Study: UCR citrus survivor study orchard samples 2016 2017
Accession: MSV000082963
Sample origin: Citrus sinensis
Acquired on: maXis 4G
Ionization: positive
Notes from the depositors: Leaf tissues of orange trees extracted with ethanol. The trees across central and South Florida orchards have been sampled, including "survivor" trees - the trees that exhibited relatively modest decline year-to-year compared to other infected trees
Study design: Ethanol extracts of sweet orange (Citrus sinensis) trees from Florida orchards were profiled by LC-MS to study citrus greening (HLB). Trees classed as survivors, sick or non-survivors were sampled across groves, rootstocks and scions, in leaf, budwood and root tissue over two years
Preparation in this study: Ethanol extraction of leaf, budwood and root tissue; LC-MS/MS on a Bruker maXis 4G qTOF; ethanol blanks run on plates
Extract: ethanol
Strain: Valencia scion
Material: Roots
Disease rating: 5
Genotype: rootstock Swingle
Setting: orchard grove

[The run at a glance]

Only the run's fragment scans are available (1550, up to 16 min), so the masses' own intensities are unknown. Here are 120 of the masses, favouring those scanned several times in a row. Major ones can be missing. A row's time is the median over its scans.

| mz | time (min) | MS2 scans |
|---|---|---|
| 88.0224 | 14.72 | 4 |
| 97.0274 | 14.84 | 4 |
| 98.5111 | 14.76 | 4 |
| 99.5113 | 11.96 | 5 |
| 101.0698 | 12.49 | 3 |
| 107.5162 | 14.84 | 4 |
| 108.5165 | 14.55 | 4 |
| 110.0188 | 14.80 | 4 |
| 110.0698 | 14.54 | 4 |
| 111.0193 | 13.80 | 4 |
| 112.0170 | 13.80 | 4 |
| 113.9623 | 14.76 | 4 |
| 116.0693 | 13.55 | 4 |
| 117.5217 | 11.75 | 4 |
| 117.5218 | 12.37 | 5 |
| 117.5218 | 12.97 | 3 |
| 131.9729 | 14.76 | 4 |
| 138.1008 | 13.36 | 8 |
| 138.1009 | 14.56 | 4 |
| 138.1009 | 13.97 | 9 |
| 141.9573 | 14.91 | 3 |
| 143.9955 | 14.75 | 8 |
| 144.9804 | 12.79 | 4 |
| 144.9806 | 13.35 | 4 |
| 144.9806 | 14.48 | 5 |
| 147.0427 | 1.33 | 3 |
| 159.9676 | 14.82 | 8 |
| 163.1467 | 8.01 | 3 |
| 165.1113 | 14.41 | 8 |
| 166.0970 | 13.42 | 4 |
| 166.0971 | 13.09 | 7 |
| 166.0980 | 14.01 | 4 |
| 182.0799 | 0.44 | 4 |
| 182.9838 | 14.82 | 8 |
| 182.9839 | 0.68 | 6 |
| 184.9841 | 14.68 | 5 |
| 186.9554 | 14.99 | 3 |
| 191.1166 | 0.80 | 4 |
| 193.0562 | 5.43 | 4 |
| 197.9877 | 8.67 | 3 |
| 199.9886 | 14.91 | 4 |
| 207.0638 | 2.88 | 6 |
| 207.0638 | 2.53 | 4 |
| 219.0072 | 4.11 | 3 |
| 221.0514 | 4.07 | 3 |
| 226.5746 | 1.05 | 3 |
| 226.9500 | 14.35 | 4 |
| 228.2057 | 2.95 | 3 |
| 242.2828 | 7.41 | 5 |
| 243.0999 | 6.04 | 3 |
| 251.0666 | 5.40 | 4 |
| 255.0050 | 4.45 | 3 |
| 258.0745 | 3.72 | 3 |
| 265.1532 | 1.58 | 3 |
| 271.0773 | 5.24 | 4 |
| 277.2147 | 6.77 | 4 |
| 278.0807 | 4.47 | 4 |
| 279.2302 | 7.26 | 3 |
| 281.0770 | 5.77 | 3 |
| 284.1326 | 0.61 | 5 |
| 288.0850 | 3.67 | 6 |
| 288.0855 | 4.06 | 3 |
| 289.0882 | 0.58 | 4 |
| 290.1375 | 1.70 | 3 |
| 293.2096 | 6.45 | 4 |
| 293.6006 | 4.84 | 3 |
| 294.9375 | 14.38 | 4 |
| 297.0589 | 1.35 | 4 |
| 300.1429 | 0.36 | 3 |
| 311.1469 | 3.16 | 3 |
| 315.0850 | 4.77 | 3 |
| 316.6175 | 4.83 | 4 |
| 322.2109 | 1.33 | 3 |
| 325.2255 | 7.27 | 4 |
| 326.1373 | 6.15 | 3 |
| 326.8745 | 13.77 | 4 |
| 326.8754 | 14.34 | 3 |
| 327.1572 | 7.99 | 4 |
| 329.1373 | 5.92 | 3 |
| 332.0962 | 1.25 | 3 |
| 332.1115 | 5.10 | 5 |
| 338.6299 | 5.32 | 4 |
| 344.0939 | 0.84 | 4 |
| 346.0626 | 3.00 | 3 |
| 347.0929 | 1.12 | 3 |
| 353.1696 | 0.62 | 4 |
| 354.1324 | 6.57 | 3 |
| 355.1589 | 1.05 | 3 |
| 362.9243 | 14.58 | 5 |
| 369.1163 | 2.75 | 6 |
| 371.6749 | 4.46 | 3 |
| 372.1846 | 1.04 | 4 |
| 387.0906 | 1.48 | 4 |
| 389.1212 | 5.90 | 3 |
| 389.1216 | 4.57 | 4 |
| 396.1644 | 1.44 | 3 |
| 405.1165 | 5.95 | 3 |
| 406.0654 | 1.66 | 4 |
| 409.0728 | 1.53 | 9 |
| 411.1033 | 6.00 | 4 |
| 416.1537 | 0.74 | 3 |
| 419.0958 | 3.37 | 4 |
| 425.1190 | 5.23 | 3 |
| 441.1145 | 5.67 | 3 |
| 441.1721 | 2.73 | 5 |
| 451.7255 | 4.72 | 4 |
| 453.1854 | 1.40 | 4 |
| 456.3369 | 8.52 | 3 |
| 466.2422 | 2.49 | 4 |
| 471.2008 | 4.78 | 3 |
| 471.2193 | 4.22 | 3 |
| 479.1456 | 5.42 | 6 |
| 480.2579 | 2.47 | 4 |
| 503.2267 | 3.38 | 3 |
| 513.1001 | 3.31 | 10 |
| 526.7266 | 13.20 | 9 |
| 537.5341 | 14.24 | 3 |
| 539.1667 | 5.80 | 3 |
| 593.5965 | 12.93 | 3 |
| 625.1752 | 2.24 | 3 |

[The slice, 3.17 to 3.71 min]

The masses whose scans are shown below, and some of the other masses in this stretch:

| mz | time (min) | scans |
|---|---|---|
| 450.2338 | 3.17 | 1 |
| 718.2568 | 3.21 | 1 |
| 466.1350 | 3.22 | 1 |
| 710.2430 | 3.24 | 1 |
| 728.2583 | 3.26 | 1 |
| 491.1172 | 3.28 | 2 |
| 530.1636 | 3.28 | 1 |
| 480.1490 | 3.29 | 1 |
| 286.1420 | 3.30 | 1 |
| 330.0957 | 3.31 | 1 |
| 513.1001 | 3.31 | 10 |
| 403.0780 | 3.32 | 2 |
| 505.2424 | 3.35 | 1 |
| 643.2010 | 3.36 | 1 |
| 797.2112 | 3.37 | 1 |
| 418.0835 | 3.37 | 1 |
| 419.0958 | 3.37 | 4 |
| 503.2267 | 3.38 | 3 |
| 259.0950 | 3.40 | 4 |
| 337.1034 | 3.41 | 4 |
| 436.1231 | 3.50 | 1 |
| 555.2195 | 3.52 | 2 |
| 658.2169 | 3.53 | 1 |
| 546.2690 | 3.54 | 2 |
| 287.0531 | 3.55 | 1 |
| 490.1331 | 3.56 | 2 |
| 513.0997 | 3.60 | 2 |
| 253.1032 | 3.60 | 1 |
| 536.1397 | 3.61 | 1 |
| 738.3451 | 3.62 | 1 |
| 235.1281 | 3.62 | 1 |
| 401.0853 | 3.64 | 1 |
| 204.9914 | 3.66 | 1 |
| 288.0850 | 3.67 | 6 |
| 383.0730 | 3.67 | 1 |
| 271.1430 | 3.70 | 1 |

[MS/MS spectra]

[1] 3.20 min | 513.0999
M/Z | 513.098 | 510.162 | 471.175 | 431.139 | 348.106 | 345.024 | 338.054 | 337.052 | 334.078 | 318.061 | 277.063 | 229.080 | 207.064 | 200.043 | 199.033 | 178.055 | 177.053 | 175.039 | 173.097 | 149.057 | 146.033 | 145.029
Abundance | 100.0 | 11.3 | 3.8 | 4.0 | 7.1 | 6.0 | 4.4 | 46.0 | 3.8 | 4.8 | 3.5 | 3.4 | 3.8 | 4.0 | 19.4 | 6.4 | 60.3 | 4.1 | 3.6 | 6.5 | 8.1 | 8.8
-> Ion formula probably C23H22NaO12+. This scan alone may not settle the call.
Annotated peaks:
  513.098: C23H22NaO12+ (precursor)
  345.024: C16H9O9+
  229.080: C12H14NaO3+
  175.039: C10H7O3+
  145.029: C9H5O2+

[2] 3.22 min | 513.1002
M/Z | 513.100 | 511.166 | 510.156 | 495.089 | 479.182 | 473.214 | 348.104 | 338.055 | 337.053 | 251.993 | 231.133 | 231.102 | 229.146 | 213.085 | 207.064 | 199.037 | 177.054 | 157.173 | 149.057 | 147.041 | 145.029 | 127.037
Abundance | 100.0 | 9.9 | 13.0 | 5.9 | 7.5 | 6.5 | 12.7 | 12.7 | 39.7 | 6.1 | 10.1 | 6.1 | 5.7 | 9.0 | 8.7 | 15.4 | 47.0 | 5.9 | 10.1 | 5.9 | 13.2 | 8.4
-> Ion formula probably C23H22NaO12+. This scan alone may not settle the call.
Annotated peaks:
  513.100: C23H22NaO12+ (precursor)
  495.089: C23H20NaO11+
  231.102: C14H15O3+
  177.054: C10H9O3+
  149.057: C7H10NaO2+
  147.041: C7H8NaO2+
  145.029: C9H5O2+
  127.037: C6H7O3+

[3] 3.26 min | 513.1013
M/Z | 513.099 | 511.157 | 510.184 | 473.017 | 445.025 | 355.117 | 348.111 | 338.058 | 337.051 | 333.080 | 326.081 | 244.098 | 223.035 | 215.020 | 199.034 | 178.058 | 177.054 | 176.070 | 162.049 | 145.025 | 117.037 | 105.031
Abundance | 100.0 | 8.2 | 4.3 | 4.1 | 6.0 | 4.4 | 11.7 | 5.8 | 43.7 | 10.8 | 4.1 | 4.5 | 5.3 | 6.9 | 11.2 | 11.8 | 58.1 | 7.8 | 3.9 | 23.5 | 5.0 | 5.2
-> Ion formula probably C23H22NaO12+. This scan alone may not settle the call.
Annotated peaks:
  513.099: C23H22NaO12+ (precursor)
  355.117: C20H19O6+
  223.035: C12H8NaO3+
  199.034: C10H8NaO3+
  177.054: C10H9O3+
  145.025: C7H6NaO2+
  105.031: C5H6NaO+

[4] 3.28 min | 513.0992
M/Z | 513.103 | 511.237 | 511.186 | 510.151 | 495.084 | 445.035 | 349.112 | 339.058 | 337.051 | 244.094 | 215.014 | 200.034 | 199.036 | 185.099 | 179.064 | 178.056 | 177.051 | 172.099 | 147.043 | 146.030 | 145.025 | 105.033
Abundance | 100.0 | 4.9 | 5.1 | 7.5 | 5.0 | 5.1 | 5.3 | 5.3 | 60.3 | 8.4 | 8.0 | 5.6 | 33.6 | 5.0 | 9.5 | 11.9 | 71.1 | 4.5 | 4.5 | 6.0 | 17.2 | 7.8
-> Ion formula probably C23H22NaO12+.
Annotated peaks:
  513.103: C23H22NaO12+ (precursor)
  495.084: C23H20NaO11+
  445.035: C18H14NaO12+
  215.014: C6H8NaO7+
  177.051: C8H10NaO3+
  147.043: C9H7O2+
  145.025: C7H6NaO2+
  105.033: C7H5O+

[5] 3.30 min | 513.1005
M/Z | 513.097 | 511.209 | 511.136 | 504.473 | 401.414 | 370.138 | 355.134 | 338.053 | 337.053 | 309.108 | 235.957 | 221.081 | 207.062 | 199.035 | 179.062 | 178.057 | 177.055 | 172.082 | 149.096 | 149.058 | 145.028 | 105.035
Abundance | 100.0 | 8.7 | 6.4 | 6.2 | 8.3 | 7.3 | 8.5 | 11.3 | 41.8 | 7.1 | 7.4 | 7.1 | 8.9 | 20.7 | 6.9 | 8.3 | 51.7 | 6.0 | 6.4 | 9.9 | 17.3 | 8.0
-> Ion formula probably C23H22NaO12+. This scan alone may not settle the call.
Annotated peaks:
  513.097: C23H22NaO12+ (precursor)
  221.081: C12H13O4+
  207.062: C9H12NaO4+
  199.035: C10H8NaO3+
  177.055: C10H9O3+
  149.096: C10H13O+
  145.028: C9H5O2+

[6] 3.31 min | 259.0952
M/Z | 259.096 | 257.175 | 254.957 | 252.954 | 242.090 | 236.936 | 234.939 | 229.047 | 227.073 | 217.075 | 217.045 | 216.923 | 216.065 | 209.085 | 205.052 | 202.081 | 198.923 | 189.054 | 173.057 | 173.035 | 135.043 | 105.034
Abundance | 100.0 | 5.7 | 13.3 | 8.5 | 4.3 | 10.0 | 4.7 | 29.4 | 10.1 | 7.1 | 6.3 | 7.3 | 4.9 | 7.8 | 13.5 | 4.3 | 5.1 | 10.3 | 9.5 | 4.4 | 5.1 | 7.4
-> Ion formula probably C15H15O4+.

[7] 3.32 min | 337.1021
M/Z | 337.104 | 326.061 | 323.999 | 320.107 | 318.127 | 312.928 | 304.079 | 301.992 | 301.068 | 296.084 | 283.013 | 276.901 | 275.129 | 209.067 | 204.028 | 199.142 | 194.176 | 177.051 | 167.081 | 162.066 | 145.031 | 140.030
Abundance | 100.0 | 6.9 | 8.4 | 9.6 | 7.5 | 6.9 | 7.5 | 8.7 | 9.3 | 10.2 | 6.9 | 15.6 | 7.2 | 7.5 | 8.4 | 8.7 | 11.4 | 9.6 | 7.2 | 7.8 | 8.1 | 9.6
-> Ion formula probably C20H17O5+. This scan alone may not settle the call.

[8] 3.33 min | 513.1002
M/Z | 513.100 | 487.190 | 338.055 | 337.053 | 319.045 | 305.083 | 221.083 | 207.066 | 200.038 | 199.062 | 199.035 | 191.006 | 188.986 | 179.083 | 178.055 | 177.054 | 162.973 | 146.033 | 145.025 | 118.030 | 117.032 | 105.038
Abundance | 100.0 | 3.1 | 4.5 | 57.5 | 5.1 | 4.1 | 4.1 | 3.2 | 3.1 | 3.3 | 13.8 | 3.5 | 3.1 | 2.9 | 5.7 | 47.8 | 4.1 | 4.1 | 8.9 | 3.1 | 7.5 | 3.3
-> C23H22NaO12+; most likely C23H22O12 as [M+Na]+. No structure assigned. This scan alone may not settle the call.
Annotated peaks:
  513.100: C23H22NaO12+ (precursor)
  319.045: C15H11O8+
  207.066: C11H11O4+
  199.035: C10H8NaO3+
  177.054: C10H9O3+
  145.025: C7H6NaO2+
  117.032: C8H5O+

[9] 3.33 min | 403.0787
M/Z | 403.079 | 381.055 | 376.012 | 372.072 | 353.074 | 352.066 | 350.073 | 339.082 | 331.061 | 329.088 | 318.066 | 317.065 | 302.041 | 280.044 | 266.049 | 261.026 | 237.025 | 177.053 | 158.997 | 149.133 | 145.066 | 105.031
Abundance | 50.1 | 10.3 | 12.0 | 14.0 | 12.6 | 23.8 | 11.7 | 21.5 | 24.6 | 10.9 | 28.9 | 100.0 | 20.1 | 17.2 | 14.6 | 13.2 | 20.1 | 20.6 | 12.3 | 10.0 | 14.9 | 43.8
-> Small ions: 149.133 C11H17+.

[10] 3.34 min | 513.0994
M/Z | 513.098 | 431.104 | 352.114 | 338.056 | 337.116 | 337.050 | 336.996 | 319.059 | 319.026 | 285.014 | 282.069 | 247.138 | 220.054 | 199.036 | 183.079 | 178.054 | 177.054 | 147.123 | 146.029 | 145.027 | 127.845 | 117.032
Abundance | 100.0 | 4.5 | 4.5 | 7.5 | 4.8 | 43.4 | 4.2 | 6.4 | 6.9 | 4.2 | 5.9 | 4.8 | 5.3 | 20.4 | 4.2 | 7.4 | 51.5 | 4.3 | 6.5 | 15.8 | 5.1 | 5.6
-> Ion formula probably C23H22NaO12+.
Annotated peaks:
  513.098: C23H22NaO12+ (precursor)
  183.079: C13H11O+
  177.054: C10H9O3+
  145.027: C9H5O2+

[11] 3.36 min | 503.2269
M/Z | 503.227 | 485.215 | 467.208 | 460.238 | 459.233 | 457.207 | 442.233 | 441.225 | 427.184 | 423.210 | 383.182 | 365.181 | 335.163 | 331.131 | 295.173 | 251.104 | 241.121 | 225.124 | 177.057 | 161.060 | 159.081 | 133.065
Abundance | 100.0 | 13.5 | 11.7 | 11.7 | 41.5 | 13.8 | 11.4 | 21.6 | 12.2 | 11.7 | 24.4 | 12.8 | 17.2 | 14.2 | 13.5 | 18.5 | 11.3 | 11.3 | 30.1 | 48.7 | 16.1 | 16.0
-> C27H35O9+; most likely C27H34O9 as [M+H]+. No structure assigned. This scan alone may not settle the call.
Annotated peaks:
  503.227: C27H35O9+ (precursor)
  485.215: C27H33O8+
  467.208: C27H31O7+
  459.233: C26H35O7+
  441.225: C26H33O6+
  423.210: C26H31O5+
  383.182: C23H27O5+
  365.181: C16H29O9+
  335.163: C22H23O3+
  295.173: C13H27O7+
  251.104: C17H15O2+
  241.121: C16H17O2+
  225.124: C16H17O+
  161.060: C10H9O2+
  133.065: C9H9O+

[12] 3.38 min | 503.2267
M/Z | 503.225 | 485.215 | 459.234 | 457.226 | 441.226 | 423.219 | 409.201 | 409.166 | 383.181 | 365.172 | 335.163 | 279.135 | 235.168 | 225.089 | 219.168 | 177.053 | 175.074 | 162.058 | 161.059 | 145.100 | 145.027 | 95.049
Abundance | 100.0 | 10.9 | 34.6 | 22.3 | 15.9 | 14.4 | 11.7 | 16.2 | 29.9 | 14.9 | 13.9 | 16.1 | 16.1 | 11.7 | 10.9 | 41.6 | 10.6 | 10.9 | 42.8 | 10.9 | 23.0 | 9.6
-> C27H35O9+; most likely C27H34O9 as [M+H]+. No structure assigned. This scan alone may not settle the call.
Annotated peaks:
  503.225: C27H35O9+ (precursor)
  485.215: C27H33O8+
  459.234: C26H35O7+
  441.226: C26H33O6+
  409.201: C25H29O5+
  409.166: C24H25O6+
  383.181: C23H27O5+
  365.172: C23H25O4+
  335.163: C22H23O3+
  279.135: C19H19O2+
  235.168: C15H23O2+
  225.089: C15H13O2+
  177.053: C10H9O3+
  175.074: C11H11O2+
  161.059: C10H9O2+
  145.100: C11H13+
  145.027: C9H5O2+
  95.049: C6H7O+

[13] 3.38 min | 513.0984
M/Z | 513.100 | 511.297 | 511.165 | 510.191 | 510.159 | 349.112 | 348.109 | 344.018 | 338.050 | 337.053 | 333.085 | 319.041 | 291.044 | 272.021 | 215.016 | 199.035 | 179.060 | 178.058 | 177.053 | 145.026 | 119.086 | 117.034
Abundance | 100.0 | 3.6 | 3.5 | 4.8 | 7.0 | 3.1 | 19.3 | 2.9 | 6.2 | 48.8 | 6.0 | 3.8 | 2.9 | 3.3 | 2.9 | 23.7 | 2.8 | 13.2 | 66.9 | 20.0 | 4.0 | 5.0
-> C23H22NaO12+; most likely C23H22O12 as [M+Na]+. No structure assigned.
Annotated peaks:
  513.100: C23H22NaO12+ (precursor)
  199.035: C10H8NaO3+
  177.053: C10H9O3+
  119.086: C9H11+
  117.034: C8H5O+

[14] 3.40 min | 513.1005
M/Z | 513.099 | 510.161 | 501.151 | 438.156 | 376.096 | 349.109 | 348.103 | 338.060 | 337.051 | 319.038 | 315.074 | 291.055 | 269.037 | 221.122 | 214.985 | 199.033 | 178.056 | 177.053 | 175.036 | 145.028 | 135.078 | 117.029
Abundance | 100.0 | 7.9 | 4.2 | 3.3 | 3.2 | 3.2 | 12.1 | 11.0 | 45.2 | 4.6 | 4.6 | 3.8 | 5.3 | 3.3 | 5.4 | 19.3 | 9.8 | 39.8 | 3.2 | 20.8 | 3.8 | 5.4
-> C23H22NaO12+; most likely C23H22O12 as [M+Na]+. No structure assigned. This scan alone may not settle the call.
Annotated peaks:
  513.099: C23H22NaO12+ (precursor)
  319.038: C13H12NaO8+
  291.055: C7H15O12+
  199.033: C10H8NaO3+
  177.053: C10H9O3+
  145.028: C9H5O2+
  117.029: C6H6NaO+

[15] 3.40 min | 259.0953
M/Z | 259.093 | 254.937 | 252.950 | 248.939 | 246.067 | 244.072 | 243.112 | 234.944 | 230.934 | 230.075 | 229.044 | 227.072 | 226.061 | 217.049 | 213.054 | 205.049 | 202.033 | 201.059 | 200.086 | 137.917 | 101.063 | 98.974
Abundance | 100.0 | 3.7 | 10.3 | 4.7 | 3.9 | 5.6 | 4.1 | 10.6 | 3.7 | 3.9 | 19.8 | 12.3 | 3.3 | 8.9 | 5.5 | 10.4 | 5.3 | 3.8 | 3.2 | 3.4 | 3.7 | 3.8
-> Ion formula probably C15H15O4+.

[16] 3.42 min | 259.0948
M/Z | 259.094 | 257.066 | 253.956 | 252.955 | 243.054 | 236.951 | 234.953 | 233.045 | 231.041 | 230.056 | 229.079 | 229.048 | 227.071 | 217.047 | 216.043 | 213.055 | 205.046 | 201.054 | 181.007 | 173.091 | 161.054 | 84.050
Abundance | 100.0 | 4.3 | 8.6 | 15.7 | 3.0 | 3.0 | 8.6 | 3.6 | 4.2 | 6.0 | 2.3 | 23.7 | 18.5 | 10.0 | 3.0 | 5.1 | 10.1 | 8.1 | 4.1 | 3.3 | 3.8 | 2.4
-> The ion is C15H15O4+.

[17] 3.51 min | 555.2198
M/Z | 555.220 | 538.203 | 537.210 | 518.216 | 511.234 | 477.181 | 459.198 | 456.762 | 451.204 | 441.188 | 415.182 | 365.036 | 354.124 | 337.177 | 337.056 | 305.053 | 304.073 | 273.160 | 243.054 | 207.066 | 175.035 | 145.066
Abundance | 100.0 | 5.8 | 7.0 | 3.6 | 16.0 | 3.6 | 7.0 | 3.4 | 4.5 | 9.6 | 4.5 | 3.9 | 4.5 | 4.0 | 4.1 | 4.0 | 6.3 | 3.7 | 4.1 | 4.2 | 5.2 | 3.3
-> Ion formula probably C28H36NaO10+. This scan alone may not settle the call.
Annotated peaks:
  555.220: C28H36NaO10+ (precursor)
  537.210: C28H34NaO9+
  477.181: C26H30NaO7+
  451.204: C25H32NaO6+
  415.182: C25H28NaO4+
  337.056: C15H13O9+
  175.035: C8H8NaO3+

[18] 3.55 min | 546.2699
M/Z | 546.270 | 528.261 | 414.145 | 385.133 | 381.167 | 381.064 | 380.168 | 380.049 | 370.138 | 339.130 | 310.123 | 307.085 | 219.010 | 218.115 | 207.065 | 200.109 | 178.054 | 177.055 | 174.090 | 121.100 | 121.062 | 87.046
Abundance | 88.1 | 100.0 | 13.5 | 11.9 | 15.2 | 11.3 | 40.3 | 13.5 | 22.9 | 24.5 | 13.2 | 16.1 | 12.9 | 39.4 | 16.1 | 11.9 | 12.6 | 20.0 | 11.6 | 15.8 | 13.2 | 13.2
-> Precursor loses H2O to 528.261.

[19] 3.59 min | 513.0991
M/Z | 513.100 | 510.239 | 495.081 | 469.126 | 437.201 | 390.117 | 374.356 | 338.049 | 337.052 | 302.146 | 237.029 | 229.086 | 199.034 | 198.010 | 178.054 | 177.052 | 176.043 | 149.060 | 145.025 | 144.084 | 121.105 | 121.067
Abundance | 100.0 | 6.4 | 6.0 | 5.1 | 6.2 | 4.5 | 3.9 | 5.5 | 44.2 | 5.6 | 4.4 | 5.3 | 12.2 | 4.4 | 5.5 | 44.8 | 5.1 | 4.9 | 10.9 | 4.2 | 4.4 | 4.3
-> Ion formula probably C23H22NaO12+.
Annotated peaks:
  513.100: C23H22NaO12+ (precursor)
  229.086: C14H13O3+
  199.034: C10H8NaO3+
  177.052: C8H10NaO3+
  149.060: C9H9O2+
  145.025: C7H6NaO2+

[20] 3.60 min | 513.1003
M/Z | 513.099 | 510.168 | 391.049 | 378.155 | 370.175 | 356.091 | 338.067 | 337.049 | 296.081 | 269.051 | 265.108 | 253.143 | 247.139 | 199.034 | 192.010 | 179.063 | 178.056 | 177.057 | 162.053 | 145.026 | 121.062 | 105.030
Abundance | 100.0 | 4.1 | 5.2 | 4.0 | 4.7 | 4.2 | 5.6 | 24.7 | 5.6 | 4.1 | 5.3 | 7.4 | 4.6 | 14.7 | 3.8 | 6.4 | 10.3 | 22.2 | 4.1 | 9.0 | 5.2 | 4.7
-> Ion formula probably C23H22NaO12+. This scan alone may not settle the call.

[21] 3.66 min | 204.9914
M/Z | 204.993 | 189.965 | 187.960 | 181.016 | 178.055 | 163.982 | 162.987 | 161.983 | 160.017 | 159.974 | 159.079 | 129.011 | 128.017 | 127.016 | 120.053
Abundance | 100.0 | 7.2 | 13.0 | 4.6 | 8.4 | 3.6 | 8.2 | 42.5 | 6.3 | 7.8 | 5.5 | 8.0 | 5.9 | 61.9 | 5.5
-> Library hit: NC(=O)Nc1ccc(Cl)c(Cl)c1; C7H6Cl2N2O; [M+H]+. Belongs to Benzene and substituted derivatives.
Annotated peaks:
  204.993: C7H7Cl2N2O+ (precursor)
  129.011: C6H6ClO+

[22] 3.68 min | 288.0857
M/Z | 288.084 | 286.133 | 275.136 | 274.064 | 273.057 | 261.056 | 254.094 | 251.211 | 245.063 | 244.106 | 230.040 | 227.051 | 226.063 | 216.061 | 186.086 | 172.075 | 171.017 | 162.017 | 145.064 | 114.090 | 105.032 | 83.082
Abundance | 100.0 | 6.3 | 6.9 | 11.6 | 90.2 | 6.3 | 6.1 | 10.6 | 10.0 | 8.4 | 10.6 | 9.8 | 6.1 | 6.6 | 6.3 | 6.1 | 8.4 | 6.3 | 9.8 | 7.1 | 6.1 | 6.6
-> The ion is C15H14NO5+. This scan alone may not settle the call.

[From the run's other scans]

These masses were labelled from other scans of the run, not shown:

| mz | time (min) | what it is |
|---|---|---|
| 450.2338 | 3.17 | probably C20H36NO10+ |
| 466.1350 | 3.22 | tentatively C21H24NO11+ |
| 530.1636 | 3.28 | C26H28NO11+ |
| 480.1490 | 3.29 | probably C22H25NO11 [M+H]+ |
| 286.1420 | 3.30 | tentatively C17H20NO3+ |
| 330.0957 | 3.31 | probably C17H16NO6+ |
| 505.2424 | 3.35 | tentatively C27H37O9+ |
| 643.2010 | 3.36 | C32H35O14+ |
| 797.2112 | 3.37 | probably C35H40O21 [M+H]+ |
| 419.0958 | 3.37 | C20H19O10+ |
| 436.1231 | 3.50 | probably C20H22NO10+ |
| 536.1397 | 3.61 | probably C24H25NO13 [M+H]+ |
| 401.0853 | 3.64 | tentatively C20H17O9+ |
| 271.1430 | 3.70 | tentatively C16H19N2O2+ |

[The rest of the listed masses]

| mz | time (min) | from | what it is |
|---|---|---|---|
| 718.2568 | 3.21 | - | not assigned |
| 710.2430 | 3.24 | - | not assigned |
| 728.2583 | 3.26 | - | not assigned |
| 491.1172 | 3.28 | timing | probably [M+H]+ of the molecule that gives 513.1001 (C23H22O12) |
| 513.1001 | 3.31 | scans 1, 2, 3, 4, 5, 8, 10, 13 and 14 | probably C23H22O12 [M+Na]+ |
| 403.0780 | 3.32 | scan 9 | not assigned |
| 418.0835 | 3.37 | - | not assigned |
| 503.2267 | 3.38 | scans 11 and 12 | probably C27H34O9 [M+H]+ |
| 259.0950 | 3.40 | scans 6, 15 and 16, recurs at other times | tentatively C15H15O4+ (perhaps background, or a peak's tail) |
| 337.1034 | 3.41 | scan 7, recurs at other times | tentatively C20H17O5+ (perhaps background, or a peak's tail) |
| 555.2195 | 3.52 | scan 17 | tentatively C28H36NaO10+ |
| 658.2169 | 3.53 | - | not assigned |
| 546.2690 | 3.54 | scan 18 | not assigned |
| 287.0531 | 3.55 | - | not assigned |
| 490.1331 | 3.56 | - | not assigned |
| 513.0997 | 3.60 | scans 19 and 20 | tentatively C23H22NaO12+ |
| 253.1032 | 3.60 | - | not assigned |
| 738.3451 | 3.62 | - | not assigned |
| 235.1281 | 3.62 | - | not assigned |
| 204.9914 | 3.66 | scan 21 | putatively NC(=O)Nc1ccc(Cl)c(Cl)c1, C7H6Cl2N2O [M+H]+ |
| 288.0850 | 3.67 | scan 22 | probably C15H14NO5+ |
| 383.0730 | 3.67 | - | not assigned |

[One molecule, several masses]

- At 3.31 min, 2 masses probably come from one molecule, C23H22O12: 513.1001 [M+Na]+ and 491.1172 [M+H]+.